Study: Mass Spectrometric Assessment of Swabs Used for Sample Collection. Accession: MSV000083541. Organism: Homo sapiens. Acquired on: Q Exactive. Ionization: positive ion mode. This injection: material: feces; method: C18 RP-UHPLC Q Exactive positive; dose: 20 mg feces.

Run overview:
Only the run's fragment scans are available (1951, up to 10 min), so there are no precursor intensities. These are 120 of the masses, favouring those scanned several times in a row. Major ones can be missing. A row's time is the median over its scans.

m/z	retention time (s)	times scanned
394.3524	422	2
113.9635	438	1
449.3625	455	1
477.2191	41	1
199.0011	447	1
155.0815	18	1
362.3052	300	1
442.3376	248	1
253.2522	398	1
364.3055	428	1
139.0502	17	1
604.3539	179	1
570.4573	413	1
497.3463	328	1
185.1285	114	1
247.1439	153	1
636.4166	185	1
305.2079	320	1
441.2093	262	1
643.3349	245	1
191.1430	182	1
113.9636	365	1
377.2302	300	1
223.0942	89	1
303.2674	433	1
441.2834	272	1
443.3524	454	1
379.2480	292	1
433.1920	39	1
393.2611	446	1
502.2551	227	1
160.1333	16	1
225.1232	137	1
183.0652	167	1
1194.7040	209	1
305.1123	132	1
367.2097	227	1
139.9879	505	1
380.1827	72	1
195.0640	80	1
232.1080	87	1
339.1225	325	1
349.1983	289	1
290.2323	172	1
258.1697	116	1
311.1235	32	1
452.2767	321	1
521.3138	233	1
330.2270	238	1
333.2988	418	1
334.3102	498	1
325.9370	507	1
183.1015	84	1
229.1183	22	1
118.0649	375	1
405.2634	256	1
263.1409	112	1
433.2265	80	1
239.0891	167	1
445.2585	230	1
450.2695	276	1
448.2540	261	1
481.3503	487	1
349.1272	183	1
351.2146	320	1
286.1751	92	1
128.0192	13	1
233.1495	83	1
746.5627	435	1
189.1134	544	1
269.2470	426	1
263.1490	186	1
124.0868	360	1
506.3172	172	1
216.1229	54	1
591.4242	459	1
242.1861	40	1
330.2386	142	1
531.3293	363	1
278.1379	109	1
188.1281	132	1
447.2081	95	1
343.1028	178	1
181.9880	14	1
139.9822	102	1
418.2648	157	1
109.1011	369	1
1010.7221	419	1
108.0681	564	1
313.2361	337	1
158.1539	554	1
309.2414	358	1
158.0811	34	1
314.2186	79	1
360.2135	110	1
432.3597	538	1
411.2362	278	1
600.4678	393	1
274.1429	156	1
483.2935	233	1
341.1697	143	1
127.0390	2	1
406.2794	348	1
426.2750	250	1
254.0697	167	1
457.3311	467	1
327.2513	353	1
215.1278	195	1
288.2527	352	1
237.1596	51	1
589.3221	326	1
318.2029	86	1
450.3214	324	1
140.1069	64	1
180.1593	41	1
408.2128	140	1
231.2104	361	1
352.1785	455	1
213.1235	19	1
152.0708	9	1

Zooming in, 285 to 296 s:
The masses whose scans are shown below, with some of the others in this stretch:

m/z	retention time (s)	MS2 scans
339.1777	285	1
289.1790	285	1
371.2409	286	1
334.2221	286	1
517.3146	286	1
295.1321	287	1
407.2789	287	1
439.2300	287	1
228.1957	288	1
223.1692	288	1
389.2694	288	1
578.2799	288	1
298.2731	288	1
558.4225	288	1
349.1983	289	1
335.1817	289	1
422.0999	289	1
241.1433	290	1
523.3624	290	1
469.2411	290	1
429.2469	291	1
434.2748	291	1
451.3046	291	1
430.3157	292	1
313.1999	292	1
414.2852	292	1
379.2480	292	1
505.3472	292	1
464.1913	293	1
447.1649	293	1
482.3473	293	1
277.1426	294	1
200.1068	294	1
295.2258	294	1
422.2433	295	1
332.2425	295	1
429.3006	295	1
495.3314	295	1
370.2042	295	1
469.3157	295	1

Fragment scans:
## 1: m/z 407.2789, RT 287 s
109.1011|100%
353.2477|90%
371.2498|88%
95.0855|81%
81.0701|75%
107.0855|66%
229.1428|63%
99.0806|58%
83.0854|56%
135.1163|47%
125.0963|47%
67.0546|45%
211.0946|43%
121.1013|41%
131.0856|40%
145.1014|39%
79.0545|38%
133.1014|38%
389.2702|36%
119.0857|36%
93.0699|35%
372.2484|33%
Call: Likely formula C24H38O5 ([M+H]+, ion C24H39O5+). Confidence 0.72.
Annotated peaks:
- 67.0546 = C5H7+
- 79.0545 = C6H7+
- 81.0701 = C6H9+
- 83.0854 = C6H11+
- 93.0699 = C7H9+
- 95.0855 = C7H11+
- 99.0806 = C6H11O+
- 107.0855 = C8H11+
- 109.1011 = C8H13+
- 119.0857 = C9H11+
- 121.1013 = C9H13+
- 125.0963 = C8H13O+
- 131.0856 = C10H11+
- 133.1014 = C10H13+
- 135.1163 = C10H15+
- 145.1014 = C11H13+
- 229.1428 = C12H21O4+ (loss of C12H18O)
- 353.2477 = C24H33O2+ (loss of 3 H2O)
- 389.2702 = C24H37O4+ (loss of H2O)

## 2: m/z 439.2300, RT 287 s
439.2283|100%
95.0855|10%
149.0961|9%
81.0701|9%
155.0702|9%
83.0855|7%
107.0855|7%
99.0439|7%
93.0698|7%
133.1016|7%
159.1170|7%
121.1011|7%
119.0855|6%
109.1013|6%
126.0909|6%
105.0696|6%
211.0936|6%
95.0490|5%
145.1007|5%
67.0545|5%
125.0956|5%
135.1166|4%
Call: Tentative composition C21H36NaO8+. This ion alone may not settle the call. Confidence 0.60.
Annotated peaks:
- 67.0545 = C5H7+
- 81.0701 = C6H9+
- 83.0855 = C6H11+
- 93.0698 = C7H9+
- 95.0490 = C6H7O+
- 95.0855 = C7H11+
- 99.0439 = C5H7O2+
- 105.0696 = C8H9+
- 107.0855 = C8H11+
- 109.1013 = C8H13+
- 119.0855 = C9H11+
- 121.1011 = C9H13+
- 125.0956 = C8H13O+
- 133.1016 = C10H13+
- 135.1166 = C10H15+
- 145.1007 = C11H13+
- 149.0961 = C10H13O+
- 155.0702 = C8H11O3+
- 159.1170 = C12H15+
- 211.0936 = C9H16NaO4+
- 439.2283 = C21H36NaO8+ (precursor)

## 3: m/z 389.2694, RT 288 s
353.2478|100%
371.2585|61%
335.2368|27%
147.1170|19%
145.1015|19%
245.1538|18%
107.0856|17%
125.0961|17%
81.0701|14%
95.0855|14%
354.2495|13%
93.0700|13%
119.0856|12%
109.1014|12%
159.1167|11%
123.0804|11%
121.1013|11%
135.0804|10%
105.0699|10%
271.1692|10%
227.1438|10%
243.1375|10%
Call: Appears at about the same time as scan 1, and together they fit one molecule, C24H38O5, as [M+H]+ there and [M+H-H2O]+ here. That would make the ion C24H37O4+.
Annotated peaks:
- 81.0701 = C6H9+
- 93.0700 = C7H9+
- 95.0855 = C7H11+
- 105.0699 = C8H9+
- 107.0856 = C8H11+
- 109.1014 = C8H13+
- 119.0856 = C9H11+
- 121.1013 = C9H13+
- 123.0804 = C8H11O+
- 125.0961 = C8H13O+
- 135.0804 = C9H11O+
- 145.1015 = C11H13+
- 147.1170 = C11H15+
- 159.1167 = C12H15+
- 227.1438 = C16H19O+ (loss of C8H18O3)
- 271.1692 = C18H23O2+ (loss of C6H14O2)
- 335.2368 = C24H31O+ (loss of 3 H2O)
- 353.2478 = C24H33O2+ (loss of 2 H2O)
- 371.2585 = C24H35O3+ (loss of H2O)

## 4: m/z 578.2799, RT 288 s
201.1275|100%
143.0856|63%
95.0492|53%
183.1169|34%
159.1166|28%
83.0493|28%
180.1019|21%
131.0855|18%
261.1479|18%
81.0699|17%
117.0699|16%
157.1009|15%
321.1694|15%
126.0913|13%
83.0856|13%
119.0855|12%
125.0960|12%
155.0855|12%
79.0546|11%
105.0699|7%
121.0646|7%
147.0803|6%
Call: Ion formula C26H44NO13+; adduct and structure open. Confidence 0.96.
Annotated peaks:
- 79.0546 = C6H7+
- 81.0699 = C6H9+
- 83.0493 = C5H7O+
- 83.0856 = C6H11+
- 95.0492 = C6H7O+
- 105.0699 = C8H9+
- 117.0699 = C9H9+
- 119.0855 = C9H11+
- 121.0646 = C8H9O+
- 125.0960 = C8H13O+
- 131.0855 = C10H11+
- 143.0856 = C11H11+
- 147.0803 = C10H11O+
- 155.0855 = C12H11+
- 157.1009 = C12H13+
- 159.1166 = C12H15+
- 180.1019 = C10H14NO2+
- 183.1169 = C14H15+
- 201.1275 = C14H17O+
- 261.1479 = C16H21O3+
- 321.1694 = C18H25O5+

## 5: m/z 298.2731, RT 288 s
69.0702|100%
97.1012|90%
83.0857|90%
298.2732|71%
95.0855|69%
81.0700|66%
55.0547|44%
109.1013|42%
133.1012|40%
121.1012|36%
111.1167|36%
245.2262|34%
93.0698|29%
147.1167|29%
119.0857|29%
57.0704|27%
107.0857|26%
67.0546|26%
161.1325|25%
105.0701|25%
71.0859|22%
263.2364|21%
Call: Ion formula C18H36NO2+; adduct and structure open. Confidence 1.00.
Annotated peaks:
- 55.0547 = C4H7+
- 57.0704 = C4H9+
- 67.0546 = C5H7+
- 69.0702 = C5H9+
- 71.0859 = C5H11+
- 81.0700 = C6H9+
- 83.0857 = C6H11+
- 93.0698 = C7H9+
- 95.0855 = C7H11+
- 97.1012 = C7H13+
- 105.0701 = C8H9+
- 107.0857 = C8H11+
- 109.1013 = C8H13+ (loss of C10H23NO2)
- 111.1167 = C8H15+ (loss of C10H21NO2)
- 119.0857 = C9H11+
- 121.1012 = C9H13+
- 133.1012 = C10H13+
- 147.1167 = C11H15+
- 161.1325 = C12H17+
- 245.2262 = C18H29+ (loss of 2 H2O + NH3)
- 263.2364 = C18H31O+ (loss of H2O + NH3)
- 298.2732 = C18H36NO2+ (precursor)

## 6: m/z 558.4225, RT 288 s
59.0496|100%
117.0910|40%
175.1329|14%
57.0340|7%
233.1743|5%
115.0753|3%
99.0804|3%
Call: [M+NH4]+ of C27H56O10, probably PPG (9), CC(O)COC(C)COC(C)COC(C)COC(C)COC(C)COC(C)COC(C)COC(C)CO. Confidence 0.90. Likely class: Organooxygen compounds.
Possible structures for C27H56O10 [M+NH4]+ (probability):
- PPG (9), CC(O)COC(C)COC(C)COC(C)COC(C)COC(C)COC(C)COC(C)COC(C)CO 0.90
- none of these 0.10
Annotated peaks:
- 57.0340 = C3H5O+
- 59.0496 = C3H7O+
- 117.0910 = C6H13O2+
- 175.1329 = C9H19O3+
- 233.1743 = C12H25O4+

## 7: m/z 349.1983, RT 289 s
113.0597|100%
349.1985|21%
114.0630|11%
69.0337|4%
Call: Likely formula C18H30O5 ([M+Na]+, ion C18H30NaO5+). Confidence 0.92.
Annotated peaks:
- 69.0337 = C4H5O+
- 113.0597 = C6H9O2+
- 349.1985 = C18H30NaO5+ (precursor)

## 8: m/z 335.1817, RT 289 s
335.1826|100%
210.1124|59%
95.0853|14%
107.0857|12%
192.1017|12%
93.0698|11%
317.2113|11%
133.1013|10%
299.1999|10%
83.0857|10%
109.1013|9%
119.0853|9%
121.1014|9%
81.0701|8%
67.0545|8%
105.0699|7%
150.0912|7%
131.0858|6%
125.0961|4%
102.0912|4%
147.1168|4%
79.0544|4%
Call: Ion formula C17H28NaO5+; adduct and structure open. This ion alone may not settle the call. Confidence 0.92.
Annotated peaks:
- 67.0545 = C5H7+
- 79.0544 = C6H7+
- 81.0701 = C6H9+
- 83.0857 = C6H11+
- 93.0698 = C7H9+
- 95.0853 = C7H11+
- 105.0699 = C8H9+
- 107.0857 = C8H11+
- 109.1013 = C8H13+
- 119.0853 = C9H11+
- 121.1014 = C9H13+
- 125.0961 = C8H13O+
- 131.0858 = C10H11+
- 133.1013 = C10H13+
- 147.1168 = C11H15+ (loss of C6H13NaO5)
- 335.1826 = C17H28NaO5+ (precursor)

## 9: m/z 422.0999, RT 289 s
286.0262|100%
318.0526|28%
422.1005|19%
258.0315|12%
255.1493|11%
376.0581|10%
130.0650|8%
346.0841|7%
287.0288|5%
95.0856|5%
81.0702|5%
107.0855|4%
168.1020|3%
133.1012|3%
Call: [M+H]+ of C20H20ClNO7, probably O-Des[2-aminoethyl]-O-carboxymethyl dehydroamlodipine, CCOC(=O)c1c(COCC(=O)O)nc(C)c(C(=O)OC)c1-c1ccccc1Cl. Confidence 0.82. Likely class: Benzene and substituted derivatives.
Possible structures for C20H20ClNO7 [M+H]+ (probability):
- O-Des[2-aminoethyl]-O-carboxymethyl dehydroamlodipine, CCOC(=O)c1c(COCC(=O)O)nc(C)c(C(=O)OC)c1-c1ccccc1Cl 0.82
- none of these 0.18
Annotated peaks:
- 81.0702 = C6H9+
- 95.0856 = C7H11+
- 107.0855 = C8H11+
- 130.0650 = C9H8N+
- 258.0315 = C14H9ClNO2+ (loss of C6H12O5)
- 286.0262 = C15H9ClNO3+ (loss of C5H12O4)
- 318.0526 = C16H13ClNO4+ (loss of C4H8O3)
- 346.0841 = C18H17ClNO4+ from *Cc1nc(C)c(C(=O)OC)c(-c2ccccc2Cl)c1C(=O)OCC
- 376.0581 = C18H15ClNO6+ (loss of C2H6O)
- 422.1005 = C20H21ClNO7+ (precursor)

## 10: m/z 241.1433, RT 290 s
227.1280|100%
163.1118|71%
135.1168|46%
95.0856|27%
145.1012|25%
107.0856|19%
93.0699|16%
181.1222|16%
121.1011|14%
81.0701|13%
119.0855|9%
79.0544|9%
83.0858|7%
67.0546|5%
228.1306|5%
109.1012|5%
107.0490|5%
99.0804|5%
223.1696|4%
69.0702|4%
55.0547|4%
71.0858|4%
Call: Likely formula C13H20O4 ([M+H]+, ion C13H21O4+). Confidence 0.99.
Annotated peaks:
- 67.0546 = C5H7+ (loss of C8H14O4)
- 69.0702 = C5H9+ (loss of C8H12O4)
- 79.0544 = C6H7+ (loss of C7H14O4)
- 81.0701 = C6H9+ (loss of C7H12O4)
- 83.0858 = C6H11+ (loss of C7H10O4)
- 93.0699 = C7H9+ (loss of C6H12O4)
- 95.0856 = C7H11+ (loss of C6H10O4)
- 99.0804 = C6H11O+ (loss of C7H10O3)
- 107.0490 = C7H7O+ (loss of C6H14O3)
- 107.0856 = C8H11+ (loss of C5H10O4)
- 109.1012 = C8H13+ (loss of C5H8O4)
- 119.0855 = C9H11+ (loss of C4H10O4)
- 121.1011 = C9H13+ (loss of C4H8O4)
- 135.1168 = C10H15+ (loss of C3H6O4)
- 145.1012 = C11H13+
- 163.1118 = C11H15O+ (loss of C2H6O3)
- 181.1222 = C11H17O2+ (loss of C2H4O2)
- 227.1280 = C12H19O4+ (loss of CH2)

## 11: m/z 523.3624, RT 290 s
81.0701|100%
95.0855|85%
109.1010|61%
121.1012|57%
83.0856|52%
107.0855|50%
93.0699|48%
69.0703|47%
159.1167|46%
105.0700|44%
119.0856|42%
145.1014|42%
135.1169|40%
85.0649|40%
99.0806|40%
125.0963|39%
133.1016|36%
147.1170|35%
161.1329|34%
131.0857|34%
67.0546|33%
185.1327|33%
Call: Tentative composition C30H51O7+. This ion alone may not settle the call. Confidence 0.82.
Annotated peaks:
- 67.0546 = C5H7+
- 69.0703 = C5H9+
- 81.0701 = C6H9+
- 83.0856 = C6H11+
- 85.0649 = C5H9O+
- 93.0699 = C7H9+
- 95.0855 = C7H11+
- 99.0806 = C6H11O+
- 105.0700 = C8H9+
- 107.0855 = C8H11+
- 109.1010 = C8H13+
- 119.0856 = C9H11+
- 121.1012 = C9H13+
- 125.0963 = C8H13O+
- 131.0857 = C10H11+
- 133.1016 = C10H13+
- 135.1169 = C10H15+
- 145.1014 = C11H13+
- 147.1170 = C11H15+
- 159.1167 = C12H15+
- 161.1329 = C12H17+
- 185.1327 = C14H17+

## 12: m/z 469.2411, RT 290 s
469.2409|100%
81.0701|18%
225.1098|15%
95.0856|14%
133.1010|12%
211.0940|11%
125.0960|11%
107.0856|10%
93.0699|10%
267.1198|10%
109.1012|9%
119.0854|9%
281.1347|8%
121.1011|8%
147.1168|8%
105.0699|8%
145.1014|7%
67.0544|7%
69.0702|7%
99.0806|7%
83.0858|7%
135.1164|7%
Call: Tentative composition C24H37O9+. This scan alone may not settle the call. Confidence 0.84.
Annotated peaks:
- 67.0544 = C5H7+
- 69.0702 = C5H9+
- 81.0701 = C6H9+
- 83.0858 = C6H11+
- 93.0699 = C7H9+
- 95.0856 = C7H11+
- 99.0806 = C6H11O+
- 105.0699 = C8H9+
- 107.0856 = C8H11+
- 109.1012 = C8H13+
- 119.0854 = C9H11+
- 121.1011 = C9H13+
- 125.0960 = C8H13O+
- 133.1010 = C10H13+
- 135.1164 = C10H15+
- 145.1014 = C11H13+
- 147.1168 = C11H15+
- 469.2409 = C24H37O9+ (precursor)

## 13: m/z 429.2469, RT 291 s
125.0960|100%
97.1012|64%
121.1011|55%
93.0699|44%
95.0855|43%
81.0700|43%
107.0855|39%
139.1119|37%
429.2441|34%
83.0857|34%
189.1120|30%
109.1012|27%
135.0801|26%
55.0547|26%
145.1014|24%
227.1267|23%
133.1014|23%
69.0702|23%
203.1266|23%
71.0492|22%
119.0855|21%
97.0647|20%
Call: Ion formula C22H37O8+; adduct and structure open. Confidence 0.98.
Annotated peaks:
- 55.0547 = C4H7+
- 69.0702 = C5H9+
- 71.0492 = C4H7O+
- 81.0700 = C6H9+
- 83.0857 = C6H11+
- 93.0699 = C7H9+
- 95.0855 = C7H11+
- 97.0647 = C6H9O+
- 97.1012 = C7H13+
- 107.0855 = C8H11+
- 109.1012 = C8H13+
- 119.0855 = C9H11+
- 121.1011 = C9H13+
- 125.0960 = C8H13O+
- 133.1014 = C10H13+
- 135.0801 = C9H11O+
- 139.1119 = C9H15O+
- 145.1014 = C11H13+
- 189.1120 = C9H17O4+
- 227.1267 = C12H19O4+
- 429.2441 = C22H37O8+ (precursor)

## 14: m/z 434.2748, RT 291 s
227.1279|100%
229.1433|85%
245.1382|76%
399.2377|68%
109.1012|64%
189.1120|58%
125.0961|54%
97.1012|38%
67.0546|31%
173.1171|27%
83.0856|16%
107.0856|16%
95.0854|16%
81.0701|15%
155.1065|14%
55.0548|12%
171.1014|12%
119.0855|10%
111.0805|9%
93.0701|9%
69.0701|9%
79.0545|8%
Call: Likely formula C21H36O8 ([M+NH4]+, ion C21H40NO8+). Confidence 0.97.
Annotated peaks:
- 55.0548 = C4H7+
- 67.0546 = C5H7+
- 69.0701 = C5H9+
- 79.0545 = C6H7+
- 81.0701 = C6H9+
- 83.0856 = C6H11+
- 93.0701 = C7H9+
- 95.0854 = C7H11+
- 97.1012 = C7H13+
- 107.0856 = C8H11+
- 109.1012 = C8H13+
- 111.0805 = C7H11O+
- 119.0855 = C9H11+
- 125.0961 = C8H13O+
- 155.1065 = C9H15O2+
- 171.1014 = C9H15O3+
- 173.1171 = C9H17O3+
- 189.1120 = C9H17O4+
- 227.1279 = C12H19O4+
- 229.1433 = C12H21O4+
- 245.1382 = C12H21O5+ (loss of C9H19NO3)
- 399.2377 = C21H35O7+ (loss of H2O + NH3)

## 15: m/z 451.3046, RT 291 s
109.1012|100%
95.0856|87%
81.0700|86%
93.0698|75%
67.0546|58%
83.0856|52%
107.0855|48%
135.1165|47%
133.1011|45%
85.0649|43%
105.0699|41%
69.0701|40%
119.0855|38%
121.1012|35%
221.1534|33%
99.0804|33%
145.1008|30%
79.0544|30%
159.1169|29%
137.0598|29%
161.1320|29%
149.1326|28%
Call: Ion formula C26H43O6+; adduct and structure open. Confidence 0.95.
Annotated peaks:
- 67.0546 = C5H7+
- 69.0701 = C5H9+
- 79.0544 = C6H7+
- 81.0700 = C6H9+
- 83.0856 = C6H11+
- 85.0649 = C5H9O+
- 93.0698 = C7H9+
- 95.0856 = C7H11+
- 99.0804 = C6H11O+
- 105.0699 = C8H9+
- 107.0855 = C8H11+
- 109.1012 = C8H13+
- 119.0855 = C9H11+
- 121.1012 = C9H13+
- 133.1011 = C10H13+
- 135.1165 = C10H15+
- 137.0598 = C8H9O2+
- 145.1008 = C11H13+
- 149.1326 = C11H17+
- 159.1169 = C12H15+
- 161.1320 = C12H17+
- 221.1534 = C14H21O2+

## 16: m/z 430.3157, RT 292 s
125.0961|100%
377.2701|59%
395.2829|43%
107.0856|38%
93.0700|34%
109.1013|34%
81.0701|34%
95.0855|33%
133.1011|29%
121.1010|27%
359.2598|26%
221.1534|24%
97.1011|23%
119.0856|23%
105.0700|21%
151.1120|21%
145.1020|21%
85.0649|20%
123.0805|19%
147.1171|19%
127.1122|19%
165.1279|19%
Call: Likely formula C23H40O6 ([M+NH4]+, ion C23H44NO6+). Confidence 0.91.
Annotated peaks:
- 81.0701 = C6H9+
- 85.0649 = C5H9O+
- 93.0700 = C7H9+
- 95.0855 = C7H11+
- 97.1011 = C7H13+
- 105.0700 = C8H9+
- 107.0856 = C8H11+
- 109.1013 = C8H13+
- 119.0856 = C9H11+
- 121.1010 = C9H13+
- 123.0805 = C8H11O+
- 125.0961 = C8H13O+
- 127.1122 = C8H15O+
- 133.1011 = C10H13+
- 145.1020 = C11H13+
- 147.1171 = C11H15+
- 151.1120 = C10H15O+
- 165.1279 = C11H17O+
- 221.1534 = C14H21O2+
- 359.2598 = C23H35O3+
- 377.2701 = C23H37O4+ (loss of 2 H2O + NH3)

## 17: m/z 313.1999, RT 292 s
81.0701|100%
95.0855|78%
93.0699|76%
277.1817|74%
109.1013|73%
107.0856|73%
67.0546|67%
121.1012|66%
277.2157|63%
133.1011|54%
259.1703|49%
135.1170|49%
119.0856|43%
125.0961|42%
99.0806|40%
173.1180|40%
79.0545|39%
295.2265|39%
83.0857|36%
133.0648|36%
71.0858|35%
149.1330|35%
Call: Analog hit: FA 18:2;O3 | [M+H-H2O]+ | delta +1.9793 | +O -CH2. That gives C17H29O5+. The formula is firmer than the structure.
Annotated peaks:
- 67.0546 = C5H7+
- 79.0545 = C6H7+
- 81.0701 = C6H9+
- 83.0857 = C6H11+
- 93.0699 = C7H9+
- 95.0855 = C7H11+
- 99.0806 = C6H11O+
- 107.0856 = C8H11+
- 109.1013 = C8H13+
- 119.0856 = C9H11+ (loss of C8H18O5)
- 121.1012 = C9H13+ (loss of C8H16O5)
- 125.0961 = C8H13O+ (loss of C9H16O4)
- 133.0648 = C9H9O+
- 133.1011 = C10H13+ (loss of C7H16O5)
- 135.1170 = C10H15+ (loss of C7H14O5)
- 149.1330 = C11H17+ (loss of C6H12O5)
- 259.1703 = C17H23O2+ (loss of 3 H2O)

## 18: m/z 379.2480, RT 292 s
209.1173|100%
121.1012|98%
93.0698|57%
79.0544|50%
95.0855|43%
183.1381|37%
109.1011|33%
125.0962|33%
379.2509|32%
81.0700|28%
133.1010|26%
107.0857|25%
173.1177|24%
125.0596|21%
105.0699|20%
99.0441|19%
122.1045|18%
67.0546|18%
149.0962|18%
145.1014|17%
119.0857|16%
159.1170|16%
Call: Ion formula C22H35O5+; adduct and structure open. Confidence 1.00.
Annotated peaks:
- 67.0546 = C5H7+
- 79.0544 = C6H7+
- 81.0700 = C6H9+
- 93.0698 = C7H9+
- 95.0855 = C7H11+
- 99.0441 = C5H7O2+
- 105.0699 = C8H9+
- 107.0857 = C8H11+
- 109.1011 = C8H13+
- 119.0857 = C9H11+
- 121.1012 = C9H13+
- 125.0596 = C7H9O2+
- 125.0962 = C8H13O+
- 133.1010 = C10H13+
- 145.1014 = C11H13+
- 149.0962 = C10H13O+
- 159.1170 = C12H15+
- 173.1177 = C9H17O3+
- 183.1381 = C11H19O2+ (loss of C11H16O3)
- 209.1173 = C12H17O3+ (loss of C10H18O2)
- 379.2509 = C22H35O5+ (precursor)

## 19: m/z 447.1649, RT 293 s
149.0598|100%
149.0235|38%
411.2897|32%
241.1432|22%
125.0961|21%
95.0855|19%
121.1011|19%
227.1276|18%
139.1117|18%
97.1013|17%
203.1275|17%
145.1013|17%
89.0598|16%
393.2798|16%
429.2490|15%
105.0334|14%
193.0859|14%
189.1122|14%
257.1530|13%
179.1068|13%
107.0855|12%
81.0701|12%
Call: Likely formula C23H26O9 ([M+H]+, ion C23H27O9+). Confidence 0.77. Likely class: Benzene and substituted derivatives. This scan alone may not settle the call.
Annotated peaks:
- 81.0701 = C6H9+
- 89.0598 = C4H9O2+
- 95.0855 = C7H11+
- 97.1013 = C7H13+
- 105.0334 = C7H5O+
- 107.0855 = C8H11+
- 121.1011 = C9H13+
- 125.0961 = C8H13O+
- 139.1117 = C9H15O+
- 145.1013 = C11H13+
- 149.0235 = C8H5O3+
- 149.0598 = C9H9O2+
- 179.1068 = C11H15O2+
- 189.1122 = C9H17O4+
- 193.0859 = C11H13O3+
- 203.1275 = C10H19O4+
- 227.1276 = C12H19O4+
- 241.1432 = C13H21O4+
- 257.1530 = C17H21O2+ (loss of C6H6O7)

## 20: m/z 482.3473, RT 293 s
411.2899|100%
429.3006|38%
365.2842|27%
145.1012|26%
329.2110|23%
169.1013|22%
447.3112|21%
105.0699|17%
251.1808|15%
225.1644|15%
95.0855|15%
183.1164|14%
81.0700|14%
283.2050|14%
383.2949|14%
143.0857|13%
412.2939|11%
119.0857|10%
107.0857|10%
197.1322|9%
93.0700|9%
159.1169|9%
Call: Likely formula C27H44O6 ([M+NH4]+, ion C27H48NO6+). Confidence 0.92. Likely class: Steroids and steroid derivatives.
Possible structures for C27H44O6 [M+NH4]+ (probability):
- Ecdysone, CC(C(O)CCC(C)(C)O)C1CCC2(O)C3=CC(=O)C4CC(O)C(O)CC4(C)C3CCC12C 0.15
- Ponasterone A, CC(C)CCC(O)C(C)(O)C1CCC2(O)C3=CC(=O)C4CC(O)C(O)CC4(C)C3CCC12C 0.08
- CC(=CCCC(C)C1CCC2C3C(O)CC4CC(O)CC(O)C4(C)C3CC(O)C12C)C(=O)O 0.03
- none of these 0.74
Annotated peaks:
- 81.0700 = C6H9+
- 93.0700 = C7H9+
- 95.0855 = C7H11+
- 105.0699 = C8H9+
- 107.0857 = C8H11+
- 119.0857 = C9H11+
- 143.0857 = C11H11+
- 145.1012 = C11H13+
- 159.1169 = C12H15+
- 169.1013 = C13H13+
- 183.1164 = C14H15+
- 197.1322 = C15H17+
- 225.1644 = C17H21+
- 251.1808 = C19H23+
- 365.2842 = C26H37O+
- 383.2949 = C26H39O2+
- 411.2899 = C27H39O3+
- 429.3006 = C27H41O4+ (loss of 2 H2O + NH3)
- 447.3112 = C27H43O5+ (loss of H2O + NH3)

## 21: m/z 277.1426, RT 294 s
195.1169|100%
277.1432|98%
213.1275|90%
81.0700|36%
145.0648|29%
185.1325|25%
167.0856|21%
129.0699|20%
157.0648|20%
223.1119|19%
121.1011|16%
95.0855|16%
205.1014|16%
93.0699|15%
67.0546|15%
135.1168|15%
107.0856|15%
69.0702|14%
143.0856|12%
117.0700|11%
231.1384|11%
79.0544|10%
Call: Ion formula C16H21O4+; adduct and structure open. Confidence 0.95.
Annotated peaks:
- 67.0546 = C5H7+
- 69.0702 = C5H9+
- 79.0544 = C6H7+ (loss of C10H14O4)
- 81.0700 = C6H9+ (loss of C10H12O4)
- 93.0699 = C7H9+ (loss of C9H12O4)
- 95.0855 = C7H11+ (loss of C9H10O4)
- 107.0856 = C8H11+ (loss of C8H10O4)
- 117.0700 = C9H9+ (loss of C7H12O4)
- 121.1011 = C9H13+ (loss of C7H8O4)
- 129.0699 = C10H9+ (loss of C6H12O4)
- 135.1168 = C10H15+ (loss of C6H6O4)
- 143.0856 = C11H11+ (loss of C5H10O4)
- 145.0648 = C10H9O+ (loss of C6H12O3)
- 157.0648 = C11H9O+ (loss of C5H12O3)
- 167.0856 = C13H11+
- 185.1325 = C14H17+ (loss of C2H4O4)
- 195.1169 = C15H15+
- 205.1014 = C16H13+
- 213.1275 = C15H17O+ (loss of CH2O2 + H2O)
- 223.1119 = C16H15O+ (loss of 3 H2O)
- 231.1384 = C15H19O2+ (loss of CH2O2)
- 277.1432 = C16H21O4+ (precursor)

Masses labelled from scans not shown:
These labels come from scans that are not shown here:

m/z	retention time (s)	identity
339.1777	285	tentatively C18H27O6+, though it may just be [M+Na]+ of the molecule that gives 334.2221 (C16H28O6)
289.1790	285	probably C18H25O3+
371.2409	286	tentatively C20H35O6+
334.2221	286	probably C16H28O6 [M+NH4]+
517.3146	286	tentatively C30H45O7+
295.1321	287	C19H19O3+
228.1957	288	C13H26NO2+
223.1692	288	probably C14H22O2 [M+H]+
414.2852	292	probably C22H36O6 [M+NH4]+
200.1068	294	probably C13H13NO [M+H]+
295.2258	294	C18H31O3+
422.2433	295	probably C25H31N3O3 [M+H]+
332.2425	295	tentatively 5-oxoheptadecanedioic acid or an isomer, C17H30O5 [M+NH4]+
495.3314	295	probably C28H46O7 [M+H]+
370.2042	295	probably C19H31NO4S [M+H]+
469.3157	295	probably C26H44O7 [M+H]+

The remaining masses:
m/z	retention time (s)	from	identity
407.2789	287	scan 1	probably C24H38O5 [M+H]+
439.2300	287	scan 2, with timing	probably [M+Na]+ of the molecule that gives 434.2748 (C21H36O8)
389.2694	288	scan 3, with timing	probably [M+H-H2O]+ of the molecule that gives 407.2789 (C24H38O5)
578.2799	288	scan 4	C26H44NO13+
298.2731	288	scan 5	C18H36NO2+
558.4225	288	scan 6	likely PPG (9), C27H56O10 [M+NH4]+, usually a lab contaminant
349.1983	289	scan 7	probably C18H30O5 [M+Na]+
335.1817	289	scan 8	probably C17H28NaO5+
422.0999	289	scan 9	likely O-Des[2-aminoethyl]-O-carboxymethyl dehydroamlodipine, C20H20ClNO7 [M+H]+
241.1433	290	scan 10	probably C13H20O4 [M+H]+
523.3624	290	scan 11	tentatively C30H51O7+
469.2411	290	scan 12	tentatively C24H37O9+
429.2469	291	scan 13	C22H37O8+
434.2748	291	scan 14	probably C21H36O8 [M+NH4]+
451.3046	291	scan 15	C26H43O6+
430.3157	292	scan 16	probably C23H40O6 [M+NH4]+
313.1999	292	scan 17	C17H29O5+
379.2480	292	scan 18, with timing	probably [M+H-H2O]+ of the molecule that gives 414.2852 (C22H36O6)
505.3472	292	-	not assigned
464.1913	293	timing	probably [M+NH4]+ of the molecule that gives 447.1649 (C23H26O9)
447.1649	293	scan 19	probably C23H26O9 [M+H]+
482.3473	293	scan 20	probably C27H44O6 [M+NH4]+
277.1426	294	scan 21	C16H21O4+
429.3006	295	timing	probably [M+H-2H2O]+ of the molecule that gives 482.3473 (C27H44O6)

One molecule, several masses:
- At 287 s, 2 masses probably come from one molecule, C24H38O5: 407.2789 [M+H]+ and 389.2694 [M+H-H2O]+.
- At 291 s, 2 masses probably come from one molecule, C21H36O8: 434.2748 [M+NH4]+ and 439.2300 [M+Na]+.
- At 292 s, 2 masses probably come from one molecule, C22H36O6: 414.2852 [M+NH4]+ and 379.2480 [M+H-H2O]+.
- At 293 s, 2 masses probably come from one molecule, C23H26O9: 447.1649 [M+H]+ and 464.1913 [M+NH4]+.
- At 293 s, 2 masses probably come from one molecule, C27H44O6: 482.3473 [M+NH4]+ and 429.3006 [M+H-2H2O]+.